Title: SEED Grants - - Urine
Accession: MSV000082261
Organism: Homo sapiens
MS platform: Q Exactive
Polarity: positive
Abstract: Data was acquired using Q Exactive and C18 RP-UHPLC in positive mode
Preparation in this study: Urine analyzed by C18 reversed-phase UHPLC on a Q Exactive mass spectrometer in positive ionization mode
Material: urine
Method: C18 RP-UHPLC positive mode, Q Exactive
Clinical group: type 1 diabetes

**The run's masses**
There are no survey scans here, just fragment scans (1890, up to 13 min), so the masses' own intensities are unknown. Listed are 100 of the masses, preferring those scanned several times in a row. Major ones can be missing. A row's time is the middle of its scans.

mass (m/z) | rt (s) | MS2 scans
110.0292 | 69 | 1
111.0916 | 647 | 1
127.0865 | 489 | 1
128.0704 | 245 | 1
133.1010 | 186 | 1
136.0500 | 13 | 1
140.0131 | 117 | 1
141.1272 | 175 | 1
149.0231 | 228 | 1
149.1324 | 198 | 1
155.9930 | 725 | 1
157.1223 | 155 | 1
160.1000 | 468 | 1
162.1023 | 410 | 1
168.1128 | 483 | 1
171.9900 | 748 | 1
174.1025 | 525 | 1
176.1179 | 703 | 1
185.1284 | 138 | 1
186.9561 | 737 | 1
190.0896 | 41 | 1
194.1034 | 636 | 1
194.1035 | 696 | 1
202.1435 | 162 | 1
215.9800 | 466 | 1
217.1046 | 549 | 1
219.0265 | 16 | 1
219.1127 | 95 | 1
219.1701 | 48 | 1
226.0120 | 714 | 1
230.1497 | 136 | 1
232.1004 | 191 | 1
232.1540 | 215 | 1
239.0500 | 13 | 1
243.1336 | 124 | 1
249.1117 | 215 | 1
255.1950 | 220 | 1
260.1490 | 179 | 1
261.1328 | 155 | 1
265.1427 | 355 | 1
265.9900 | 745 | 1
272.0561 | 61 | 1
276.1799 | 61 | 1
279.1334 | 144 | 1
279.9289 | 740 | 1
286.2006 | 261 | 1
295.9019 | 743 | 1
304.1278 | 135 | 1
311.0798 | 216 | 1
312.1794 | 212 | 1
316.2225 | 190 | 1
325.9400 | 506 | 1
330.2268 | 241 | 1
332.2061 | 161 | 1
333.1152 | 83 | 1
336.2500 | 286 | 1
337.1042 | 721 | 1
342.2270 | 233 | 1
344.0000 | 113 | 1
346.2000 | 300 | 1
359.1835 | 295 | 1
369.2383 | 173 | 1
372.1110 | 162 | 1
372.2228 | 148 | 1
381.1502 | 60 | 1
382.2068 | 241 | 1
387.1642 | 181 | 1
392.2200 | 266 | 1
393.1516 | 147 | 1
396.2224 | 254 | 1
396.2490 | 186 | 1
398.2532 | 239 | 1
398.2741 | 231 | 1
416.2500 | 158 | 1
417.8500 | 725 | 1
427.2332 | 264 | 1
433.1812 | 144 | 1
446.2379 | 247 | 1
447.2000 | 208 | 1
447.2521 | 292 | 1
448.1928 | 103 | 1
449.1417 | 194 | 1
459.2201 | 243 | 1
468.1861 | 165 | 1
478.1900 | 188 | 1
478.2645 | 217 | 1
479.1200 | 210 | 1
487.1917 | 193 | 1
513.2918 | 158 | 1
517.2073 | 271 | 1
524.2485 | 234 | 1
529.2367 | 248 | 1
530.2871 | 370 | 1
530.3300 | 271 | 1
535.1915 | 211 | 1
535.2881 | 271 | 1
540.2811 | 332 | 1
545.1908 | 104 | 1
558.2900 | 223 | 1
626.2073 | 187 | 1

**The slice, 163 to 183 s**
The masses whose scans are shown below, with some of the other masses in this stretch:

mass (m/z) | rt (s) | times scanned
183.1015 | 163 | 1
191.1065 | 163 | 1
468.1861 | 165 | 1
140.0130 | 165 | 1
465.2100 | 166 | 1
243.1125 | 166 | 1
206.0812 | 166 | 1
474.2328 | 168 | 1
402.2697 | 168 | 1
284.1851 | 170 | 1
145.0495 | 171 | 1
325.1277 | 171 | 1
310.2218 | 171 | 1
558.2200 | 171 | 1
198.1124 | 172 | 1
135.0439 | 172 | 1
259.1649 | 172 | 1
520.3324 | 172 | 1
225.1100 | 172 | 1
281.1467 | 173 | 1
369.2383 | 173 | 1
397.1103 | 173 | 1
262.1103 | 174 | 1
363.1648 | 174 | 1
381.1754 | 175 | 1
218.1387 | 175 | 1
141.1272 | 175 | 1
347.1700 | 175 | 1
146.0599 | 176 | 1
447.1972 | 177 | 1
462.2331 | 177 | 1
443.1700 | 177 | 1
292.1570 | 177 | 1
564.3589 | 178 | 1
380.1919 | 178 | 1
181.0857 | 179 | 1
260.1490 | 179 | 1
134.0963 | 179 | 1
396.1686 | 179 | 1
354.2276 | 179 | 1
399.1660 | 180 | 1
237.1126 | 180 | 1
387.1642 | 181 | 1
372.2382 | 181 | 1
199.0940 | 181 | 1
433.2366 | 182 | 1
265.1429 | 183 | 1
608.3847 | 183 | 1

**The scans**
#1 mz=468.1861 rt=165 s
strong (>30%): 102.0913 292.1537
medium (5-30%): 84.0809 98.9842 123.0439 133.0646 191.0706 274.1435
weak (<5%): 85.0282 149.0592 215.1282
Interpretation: Tentative composition C22H30NO10+. (p = 0.67).
Annotated peaks: 84.0809 C5H10N+; 102.0913 C5H12NO+; 123.0439 C7H7O2+; 133.0646 C9H9O+; 191.0706 C11H11O3+; 274.1435 C16H20NO3+; 292.1537 C16H22NO4+

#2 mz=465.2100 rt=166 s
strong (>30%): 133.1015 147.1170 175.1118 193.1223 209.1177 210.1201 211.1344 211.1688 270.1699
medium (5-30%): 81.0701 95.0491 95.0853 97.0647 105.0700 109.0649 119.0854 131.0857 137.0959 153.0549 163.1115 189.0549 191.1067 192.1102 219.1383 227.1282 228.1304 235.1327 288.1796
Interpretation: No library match. No formula scored well. Low-mass fragments fit 153.0549 C8H9O3+, 147.1170 C11H15+, 133.1015 C10H13+, 131.0857 C10H11+, 119.0854 C9H11+, 109.0649 C7H9O+, 105.0700 C8H9+, 97.0647 C6H9O+, 95.0853 C7H11+, 95.0491 C6H7O+, 81.0701 C6H9+.

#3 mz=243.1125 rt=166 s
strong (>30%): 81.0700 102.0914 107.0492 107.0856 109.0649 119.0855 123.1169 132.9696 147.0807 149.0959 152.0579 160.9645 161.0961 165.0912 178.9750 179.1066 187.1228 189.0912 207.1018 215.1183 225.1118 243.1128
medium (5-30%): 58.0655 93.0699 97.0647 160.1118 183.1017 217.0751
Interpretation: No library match. Tentative formulas, best first: C14H15N2O2+, score 0.53. If C14H15N2O2+: fragment formulas: 215.1183 C13H15N2O+, 189.0912 C12H13O2+, 187.1228 C12H15N2+, 165.0912 C10H13O2+, 161.0961 C11H13O+, 160.1118 C11H14N+, 149.0959 C10H13O+, 147.0807 C10H11O+, 119.0855 C9H11+, 109.0649 C7H9O+, 107.0856 C8H11+, 107.0492 C7H7O+, 97.0647 C6H9O+, 93.0699 C7H9+, 81.0700 C6H9+, 58.0655 C3H8N+. Mass differences fit CO to 215.1183.

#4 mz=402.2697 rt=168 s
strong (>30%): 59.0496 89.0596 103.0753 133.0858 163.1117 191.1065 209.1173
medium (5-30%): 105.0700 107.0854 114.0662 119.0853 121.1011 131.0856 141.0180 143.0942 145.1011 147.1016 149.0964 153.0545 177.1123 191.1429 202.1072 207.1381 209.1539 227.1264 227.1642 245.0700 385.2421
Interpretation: [M+NH4]+ of C17H36O9; best candidate, uncertain: COCCOCCOCCOCCOCCOCCOCCOCCO. (p = 0.68).
Annotated peaks: 59.0496 C3H7O+; 89.0596 C4H9O2+; 103.0753 C5H11O2+; 105.0700 C8H9+; 107.0854 C8H11+; 119.0853 C9H11+; 121.1011 C9H13+; 131.0856 C10H11+; 133.0858 C6H13O3+; 141.0180 C6H5O4+; 145.1011 C11H13+; 147.1016 C7H15O3+; 149.0964 C10H13O+; 153.0545 C8H9O3+; 163.1117 C11H15O+; 177.1123 C8H17O4+; 191.1065 C12H15O2+; 191.1429 C13H19O+; 202.1072 C9H16NO4+; 207.1381 C13H19O2+; 209.1173 C12H17O3+; 209.1539 C13H21O2+; 385.2421 C17H37O9+ (loss of NH3)
Chance of each structure for C17H36O9 [M+NH4]+: COCCOCCOCCOCCOCCOCCOCCOCCO 0.68; none of these 0.32

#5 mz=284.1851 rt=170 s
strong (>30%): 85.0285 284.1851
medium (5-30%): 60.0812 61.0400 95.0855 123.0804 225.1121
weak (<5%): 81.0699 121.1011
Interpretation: Level 3: CAR 8:2 | C15H25NO4 | [M+H]+.
Annotated peaks: 60.0812 C3H10N+; 85.0285 C4H5O2+; 95.0855 C7H11+; 123.0804 C8H11O+; 225.1121 C12H17O4+ (loss of C3H9N); 284.1851 C15H26NO4+ (precursor)

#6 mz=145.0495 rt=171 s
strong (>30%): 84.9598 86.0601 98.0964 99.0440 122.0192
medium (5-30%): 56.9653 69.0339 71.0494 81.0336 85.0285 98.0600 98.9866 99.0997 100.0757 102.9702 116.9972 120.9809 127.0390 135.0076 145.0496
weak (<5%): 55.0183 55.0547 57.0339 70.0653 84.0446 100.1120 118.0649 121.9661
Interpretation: Ion formula C6H9O4+; adduct and structure open.

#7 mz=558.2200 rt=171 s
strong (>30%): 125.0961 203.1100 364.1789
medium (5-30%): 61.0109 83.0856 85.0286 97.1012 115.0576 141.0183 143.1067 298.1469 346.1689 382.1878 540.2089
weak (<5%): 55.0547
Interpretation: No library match. Tentative formulas, best first: C22H40NO13S+, score 0.20. Mass differences fit C6H8O6 to 382.1878. Low-mass fragments fit 143.1067 C8H15O2+, 125.0961 C8H13O+, 97.1012 C7H13+, 85.0286 C4H5O2+, 83.0856 C6H11+.

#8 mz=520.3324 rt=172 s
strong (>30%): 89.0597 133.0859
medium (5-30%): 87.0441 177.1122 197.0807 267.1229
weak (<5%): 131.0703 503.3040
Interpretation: Putatively undecaethylene glycol (C22H46O12, [M+NH4]+): OCCOCCOCCOCCOCCOCCOCCOCCOCCOCCOCCO. Class: Organic oxygen compounds > Organooxygen compounds.
Annotated peaks: 87.0441 C4H7O2+; 89.0597 C4H9O2+ (*CCOCCO); 131.0703 C6H11O3+; 133.0859 C6H13O3+ (*CCOCCOCCO); 177.1122 C8H17O4+ (*CCOCCOCCOCCO); 503.3040 C22H47O12+ (loss of NH3)

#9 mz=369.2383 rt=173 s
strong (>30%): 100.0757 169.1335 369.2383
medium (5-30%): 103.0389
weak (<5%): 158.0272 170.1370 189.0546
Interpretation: Tentative composition C19H33N2O5+. (p = 0.90).
Annotated peaks: 100.0757 C5H10NO+; 103.0389 C4H7O3+; 169.1335 C9H17N2O+; 189.0546 C11H9O3+; 369.2383 C19H33N2O5+ (precursor)

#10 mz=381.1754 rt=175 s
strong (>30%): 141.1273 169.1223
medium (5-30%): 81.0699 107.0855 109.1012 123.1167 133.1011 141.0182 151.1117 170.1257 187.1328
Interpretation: Likely formula C16H28O10 ([M+H]+, ion C16H29O10+). (p = 0.98).
Annotated peaks: 81.0699 C6H9+; 107.0855 C8H11+; 109.1012 C8H13+; 123.1167 C9H15+; 133.1011 C10H13+; 141.0182 C6H5O4+; 141.1273 C9H17O+; 151.1117 C10H15O+; 169.1223 C10H17O2+; 187.1328 C10H19O3+

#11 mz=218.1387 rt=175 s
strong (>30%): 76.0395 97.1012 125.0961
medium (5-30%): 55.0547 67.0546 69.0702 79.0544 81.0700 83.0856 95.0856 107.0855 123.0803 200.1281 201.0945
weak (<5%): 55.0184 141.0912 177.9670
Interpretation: Ion formula C10H20NO4+; adduct and structure open. (p = 1.00). Likely class: Carboxylic acids and derivatives.
Annotated peaks: 55.0547 C4H7+; 67.0546 C5H7+; 69.0702 C5H9+; 76.0395 C2H6NO2+; 79.0544 C6H7+; 81.0700 C6H9+; 83.0856 C6H11+; 95.0856 C7H11+; 97.1012 C7H13+; 107.0855 C8H11+; 123.0803 C8H11O+; 125.0961 C8H13O+ (loss of C2H7NO3); 200.1281 C10H18NO3+ (loss of H2O)

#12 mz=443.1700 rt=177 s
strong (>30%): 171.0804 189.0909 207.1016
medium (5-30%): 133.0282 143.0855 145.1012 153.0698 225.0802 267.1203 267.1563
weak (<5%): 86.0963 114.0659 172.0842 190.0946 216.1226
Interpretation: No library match. No formula scored well. Low-mass fragments fit 145.1012 C11H13+, 143.0855 C11H11+.

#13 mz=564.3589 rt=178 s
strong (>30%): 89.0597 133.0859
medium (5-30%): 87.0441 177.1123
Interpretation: [M+NH4]+ of dodecaethylene glycol (C24H50O13); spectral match. OCCOCCOCCOCCOCCOCCOCCOCCOCCOCCOCCOCCO. Belongs to Organic oxygen compounds / Organooxygen compounds.
Annotated peaks: 87.0441 C4H7O2+; 89.0597 C4H9O2+ (*CCOCCO); 133.0859 C6H13O3+ (*CCOCCOCCO); 177.1123 C8H17O4+ (*CCOCCOCCOCCO)

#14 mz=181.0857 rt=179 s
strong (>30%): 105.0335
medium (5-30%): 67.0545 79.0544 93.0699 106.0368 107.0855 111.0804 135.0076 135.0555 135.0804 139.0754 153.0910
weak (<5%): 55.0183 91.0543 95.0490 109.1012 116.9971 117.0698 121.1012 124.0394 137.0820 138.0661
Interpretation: Ion formula C10H13O3+; adduct and structure open. (p = 1.00).
Annotated peaks: 55.0183 C3H3O+; 67.0545 C5H7+; 79.0544 C6H7+; 93.0699 C7H9+ (loss of C3H4O3); 95.0490 C6H7O+ (loss of C4H6O2); 105.0335 C7H5O+ (loss of C3H8O2); 107.0855 C8H11+ (loss of C2H2O3); 109.1012 C8H13+ (loss of C2O3); 111.0804 C7H11O+ (loss of C3H2O2); 117.0698 C9H9+ (loss of CH2O2 + H2O); 135.0804 C9H11O+ (loss of CH2O2); 139.0754 C8H11O2+ (loss of C2H2O); 153.0910 C9H13O2+ (loss of CO)

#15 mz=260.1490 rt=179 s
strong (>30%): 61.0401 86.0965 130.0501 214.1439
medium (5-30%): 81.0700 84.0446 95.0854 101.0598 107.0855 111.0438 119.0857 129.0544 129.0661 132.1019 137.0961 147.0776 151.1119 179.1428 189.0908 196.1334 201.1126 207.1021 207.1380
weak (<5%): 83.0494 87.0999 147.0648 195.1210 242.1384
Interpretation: Likely formula C12H21NO5 ([M+H]+, ion C12H22NO5+). (p = 0.96). Likely class: Carboxylic acids and derivatives.
Annotated peaks: 81.0700 C6H9+; 83.0494 C5H7O+; 84.0446 C4H6NO+; 86.0965 C5H12N+; 95.0854 C7H11+; 101.0598 C5H9O2+; 107.0855 C8H11+; 111.0438 C6H7O2+; 119.0857 C9H11+; 129.0544 C6H9O3+; 130.0501 C5H8NO3+; 132.1019 C6H14NO2+; 137.0961 C9H13O+; 147.0648 C6H11O4+; 151.1119 C10H15O+; 189.0908 C12H13O2+; 196.1334 C11H18NO2+ (loss of CH2O2 + H2O); 201.1126 C10H17O4+ (loss of C2H5NO); 207.1021 C12H15O3+ (loss of 2 H2O + NH3); 214.1439 C11H20NO3+ (loss of CH2O2); 242.1384 C12H20NO4+ (loss of H2O)
Chance of each structure for C12H21NO5 [M+H]+: 6-[(1-carboxy-3-methylbutyl)amino]-6-oxohexanoic acid, CC(C)CC(NC(=O)CCCCC(=O)O)C(=O)O (in silico) 0.05; CCC(C)C(NC(=O)CCCCC(=O)O)C(=O)O (in silico) 0.05; none of these 0.90

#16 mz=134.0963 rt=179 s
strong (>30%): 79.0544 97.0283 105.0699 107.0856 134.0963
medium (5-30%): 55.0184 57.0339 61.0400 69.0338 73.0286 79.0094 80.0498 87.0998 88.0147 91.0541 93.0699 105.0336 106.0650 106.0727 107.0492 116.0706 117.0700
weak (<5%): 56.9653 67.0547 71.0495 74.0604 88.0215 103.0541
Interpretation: Ion formula C9H12N+; adduct and structure open. (p = 0.99).
Annotated peaks: 67.0547 C5H7+ (loss of C4H5N); 79.0544 C6H7+ (loss of C3H5N); 80.0498 C5H6N+ (loss of C4H6); 91.0541 C7H7+ (loss of C2H5N); 93.0699 C7H9+ (loss of C2H3N); 103.0541 C8H7+ (loss of CH5N); 105.0699 C8H9+ (loss of CH3N); 106.0650 C7H8N+ (loss of C2H4); 107.0856 C8H11+ (loss of HCN); 117.0700 C9H9+ (loss of NH3); 134.0963 C9H12N+ (precursor)

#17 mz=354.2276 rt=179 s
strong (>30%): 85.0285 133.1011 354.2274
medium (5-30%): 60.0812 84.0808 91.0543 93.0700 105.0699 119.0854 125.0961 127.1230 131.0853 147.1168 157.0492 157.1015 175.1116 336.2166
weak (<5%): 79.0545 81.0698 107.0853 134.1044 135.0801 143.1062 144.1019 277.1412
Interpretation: Lipid: CAR 12:3;O (C19H31NO5, [M+H]+).
Annotated peaks: 60.0812 C3H10N+; 79.0545 C6H7+; 84.0808 C5H10N+; 85.0285 C4H5O2+; 91.0543 C7H7+; 93.0700 C7H9+; 105.0699 C8H9+; 107.0853 C8H11+; 119.0854 C9H11+; 125.0961 C8H13O+; 131.0853 C10H11+; 133.1011 C10H13+; 143.1062 C8H15O2+; 144.1019 C7H14NO2+; 147.1168 C11H15+; 157.0492 C7H9O4+; 157.1015 C12H13+; 175.1116 C12H15O+; 336.2166 C19H30NO4+ (loss of H2O); 354.2274 C19H32NO5+ (precursor)

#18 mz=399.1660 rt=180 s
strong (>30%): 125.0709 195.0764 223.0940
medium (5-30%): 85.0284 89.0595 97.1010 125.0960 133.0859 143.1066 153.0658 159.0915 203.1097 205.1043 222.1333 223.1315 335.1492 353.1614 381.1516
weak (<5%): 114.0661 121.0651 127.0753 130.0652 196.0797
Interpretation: Likely formula C20H22N4O5 ([M+H]+, ion C20H23N4O5+). (p = 0.97). Likely class: Carboxylic acids and derivatives.
Annotated peaks: 85.0284 C4H5O2+; 97.1010 C7H13+; 114.0661 C4H8N3O+; 121.0651 C8H9O+; 125.0709 C6H9N2O+; 125.0960 C8H13O+; 130.0652 C9H8N+; 143.1066 C8H15O2+; 153.0658 C7H9N2O2+; 159.0915 C10H11N2+; 195.0764 C9H11N2O3+; 223.0940 C10H13N3O3+•; 335.1492 C19H19N4O2+ (loss of CH2O2 + H2O); 353.1614 C19H21N4O3+ (loss of CH2O2)
Chance of each structure for C20H22N4O5 [M+H]+: O=C(CC1NC(=O)C2CCCN2C1=O)NC(Cc1c[nH]c2ccccc12)C(=O)O (in silico) 0.21; none of these 0.79

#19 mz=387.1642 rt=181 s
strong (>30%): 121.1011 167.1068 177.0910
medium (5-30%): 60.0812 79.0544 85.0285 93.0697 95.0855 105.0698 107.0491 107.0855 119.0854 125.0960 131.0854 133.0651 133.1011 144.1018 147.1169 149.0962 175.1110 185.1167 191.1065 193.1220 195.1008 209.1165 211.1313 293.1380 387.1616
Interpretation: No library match. No formula scored well. Mass differences fit C6H8O6 to 211.1313. Low-mass fragments fit 149.0962 C10H13O+, 147.1169 C11H15+, 144.1018 C7H14NO2+, 133.1011 C10H13+, 131.0854 C10H11+, 125.0960 C8H13O+, 121.1011 C9H13+, 119.0854 C9H11+, 107.0855 C8H11+, 107.0491 C7H7O+, 105.0698 C8H9+, 95.0855 C7H11+, 93.0697 C7H9+, 85.0285 C4H5O2+, 79.0544 C6H7+, 60.0812 C3H10N+. Commonly read as 85.0285 (the acylcarnitine marker), though other structures fit.

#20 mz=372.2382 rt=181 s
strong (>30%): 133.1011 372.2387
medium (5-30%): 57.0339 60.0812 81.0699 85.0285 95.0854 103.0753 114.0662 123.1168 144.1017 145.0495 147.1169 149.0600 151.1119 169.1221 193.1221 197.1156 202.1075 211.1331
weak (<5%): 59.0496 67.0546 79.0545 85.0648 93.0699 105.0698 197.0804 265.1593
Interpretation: acylcarnitine; CAR 12:2;O2; C19H33NO6; [M+H]+.
Annotated peaks: 57.0339 C3H5O+; 59.0496 C3H7O+; 60.0812 C3H10N+; 67.0546 C5H7+; 79.0545 C6H7+; 81.0699 C6H9+; 85.0285 C4H5O2+; 85.0648 C5H9O+; 93.0699 C7H9+; 95.0854 C7H11+; 103.0753 C5H11O2+; 105.0698 C8H9+; 123.1168 C9H15+; 133.1011 C10H13+; 144.1017 C7H14NO2+; 145.0495 C6H9O4+; 147.1169 C11H15+; 149.0600 C9H9O2+; 151.1119 C10H15O+; 169.1221 C10H17O2+; 193.1221 C12H17O2+; 197.0804 C10H13O4+; 202.1075 C9H16NO4+; 211.1331 C12H19O3+; 372.2387 C19H34NO6+ (precursor)

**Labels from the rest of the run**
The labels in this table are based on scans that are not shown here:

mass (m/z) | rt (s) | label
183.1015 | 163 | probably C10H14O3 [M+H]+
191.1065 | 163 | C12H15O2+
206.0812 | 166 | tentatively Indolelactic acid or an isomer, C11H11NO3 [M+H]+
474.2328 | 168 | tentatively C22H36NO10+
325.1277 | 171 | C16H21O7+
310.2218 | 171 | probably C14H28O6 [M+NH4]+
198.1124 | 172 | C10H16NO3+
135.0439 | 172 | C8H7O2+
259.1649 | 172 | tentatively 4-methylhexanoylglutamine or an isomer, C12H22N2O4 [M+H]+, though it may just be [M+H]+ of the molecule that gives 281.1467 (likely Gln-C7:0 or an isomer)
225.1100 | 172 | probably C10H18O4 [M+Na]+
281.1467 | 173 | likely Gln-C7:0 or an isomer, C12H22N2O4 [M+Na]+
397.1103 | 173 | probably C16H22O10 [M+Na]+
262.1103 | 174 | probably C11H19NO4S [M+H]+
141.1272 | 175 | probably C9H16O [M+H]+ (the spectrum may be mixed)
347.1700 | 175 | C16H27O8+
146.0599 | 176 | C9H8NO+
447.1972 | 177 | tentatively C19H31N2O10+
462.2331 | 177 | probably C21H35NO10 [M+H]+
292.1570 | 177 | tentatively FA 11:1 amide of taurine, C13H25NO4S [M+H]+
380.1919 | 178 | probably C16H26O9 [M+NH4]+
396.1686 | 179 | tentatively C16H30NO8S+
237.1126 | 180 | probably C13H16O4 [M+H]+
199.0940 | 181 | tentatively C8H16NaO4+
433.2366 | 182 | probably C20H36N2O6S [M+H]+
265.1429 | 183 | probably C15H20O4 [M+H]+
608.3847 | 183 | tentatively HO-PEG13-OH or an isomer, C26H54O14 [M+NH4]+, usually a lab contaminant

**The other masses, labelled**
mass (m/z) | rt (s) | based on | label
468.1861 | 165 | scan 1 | tentatively C22H30NO10+
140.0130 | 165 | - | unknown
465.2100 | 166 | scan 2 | unknown
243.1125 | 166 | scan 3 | unknown
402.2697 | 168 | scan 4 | tentatively COCCOCCOCCOCCOCCOCCOCCOCCO, C17H36O9 [M+NH4]+, usually a lab contaminant
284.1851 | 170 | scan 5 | CAR 8:2, C15H25NO4 [M+H]+
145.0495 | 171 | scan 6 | probably C6H9O4+
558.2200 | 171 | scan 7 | unknown
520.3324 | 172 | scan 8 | putatively undecaethylene glycol, C22H46O12 [M+NH4]+, usually a lab contaminant
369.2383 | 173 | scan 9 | tentatively C19H33N2O5+
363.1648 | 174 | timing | probably [M+H-H2O]+ of the molecule that gives 381.1754 (C16H28O10)
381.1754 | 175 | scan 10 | probably C16H28O10 [M+H]+
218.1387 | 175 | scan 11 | C10H20NO4+
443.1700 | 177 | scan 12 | unknown
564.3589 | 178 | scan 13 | putatively dodecaethylene glycol, C24H50O13 [M+NH4]+, usually a lab contaminant
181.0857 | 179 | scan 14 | C10H13O3+
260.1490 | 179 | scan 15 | probably C12H21NO5 [M+H]+
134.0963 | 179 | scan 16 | C9H12N+
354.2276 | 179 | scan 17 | CAR 12:3;O, C19H31NO5 [M+H]+
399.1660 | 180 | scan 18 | probably C20H22N4O5 [M+H]+
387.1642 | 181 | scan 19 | unknown
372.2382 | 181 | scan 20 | CAR 12:2;O2, C19H33NO6 [M+H]+

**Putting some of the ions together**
- At 175 s, 2 masses probably come from one molecule, C16H28O10: 381.1754 [M+H]+ and 363.1648 [M+H-H2O]+.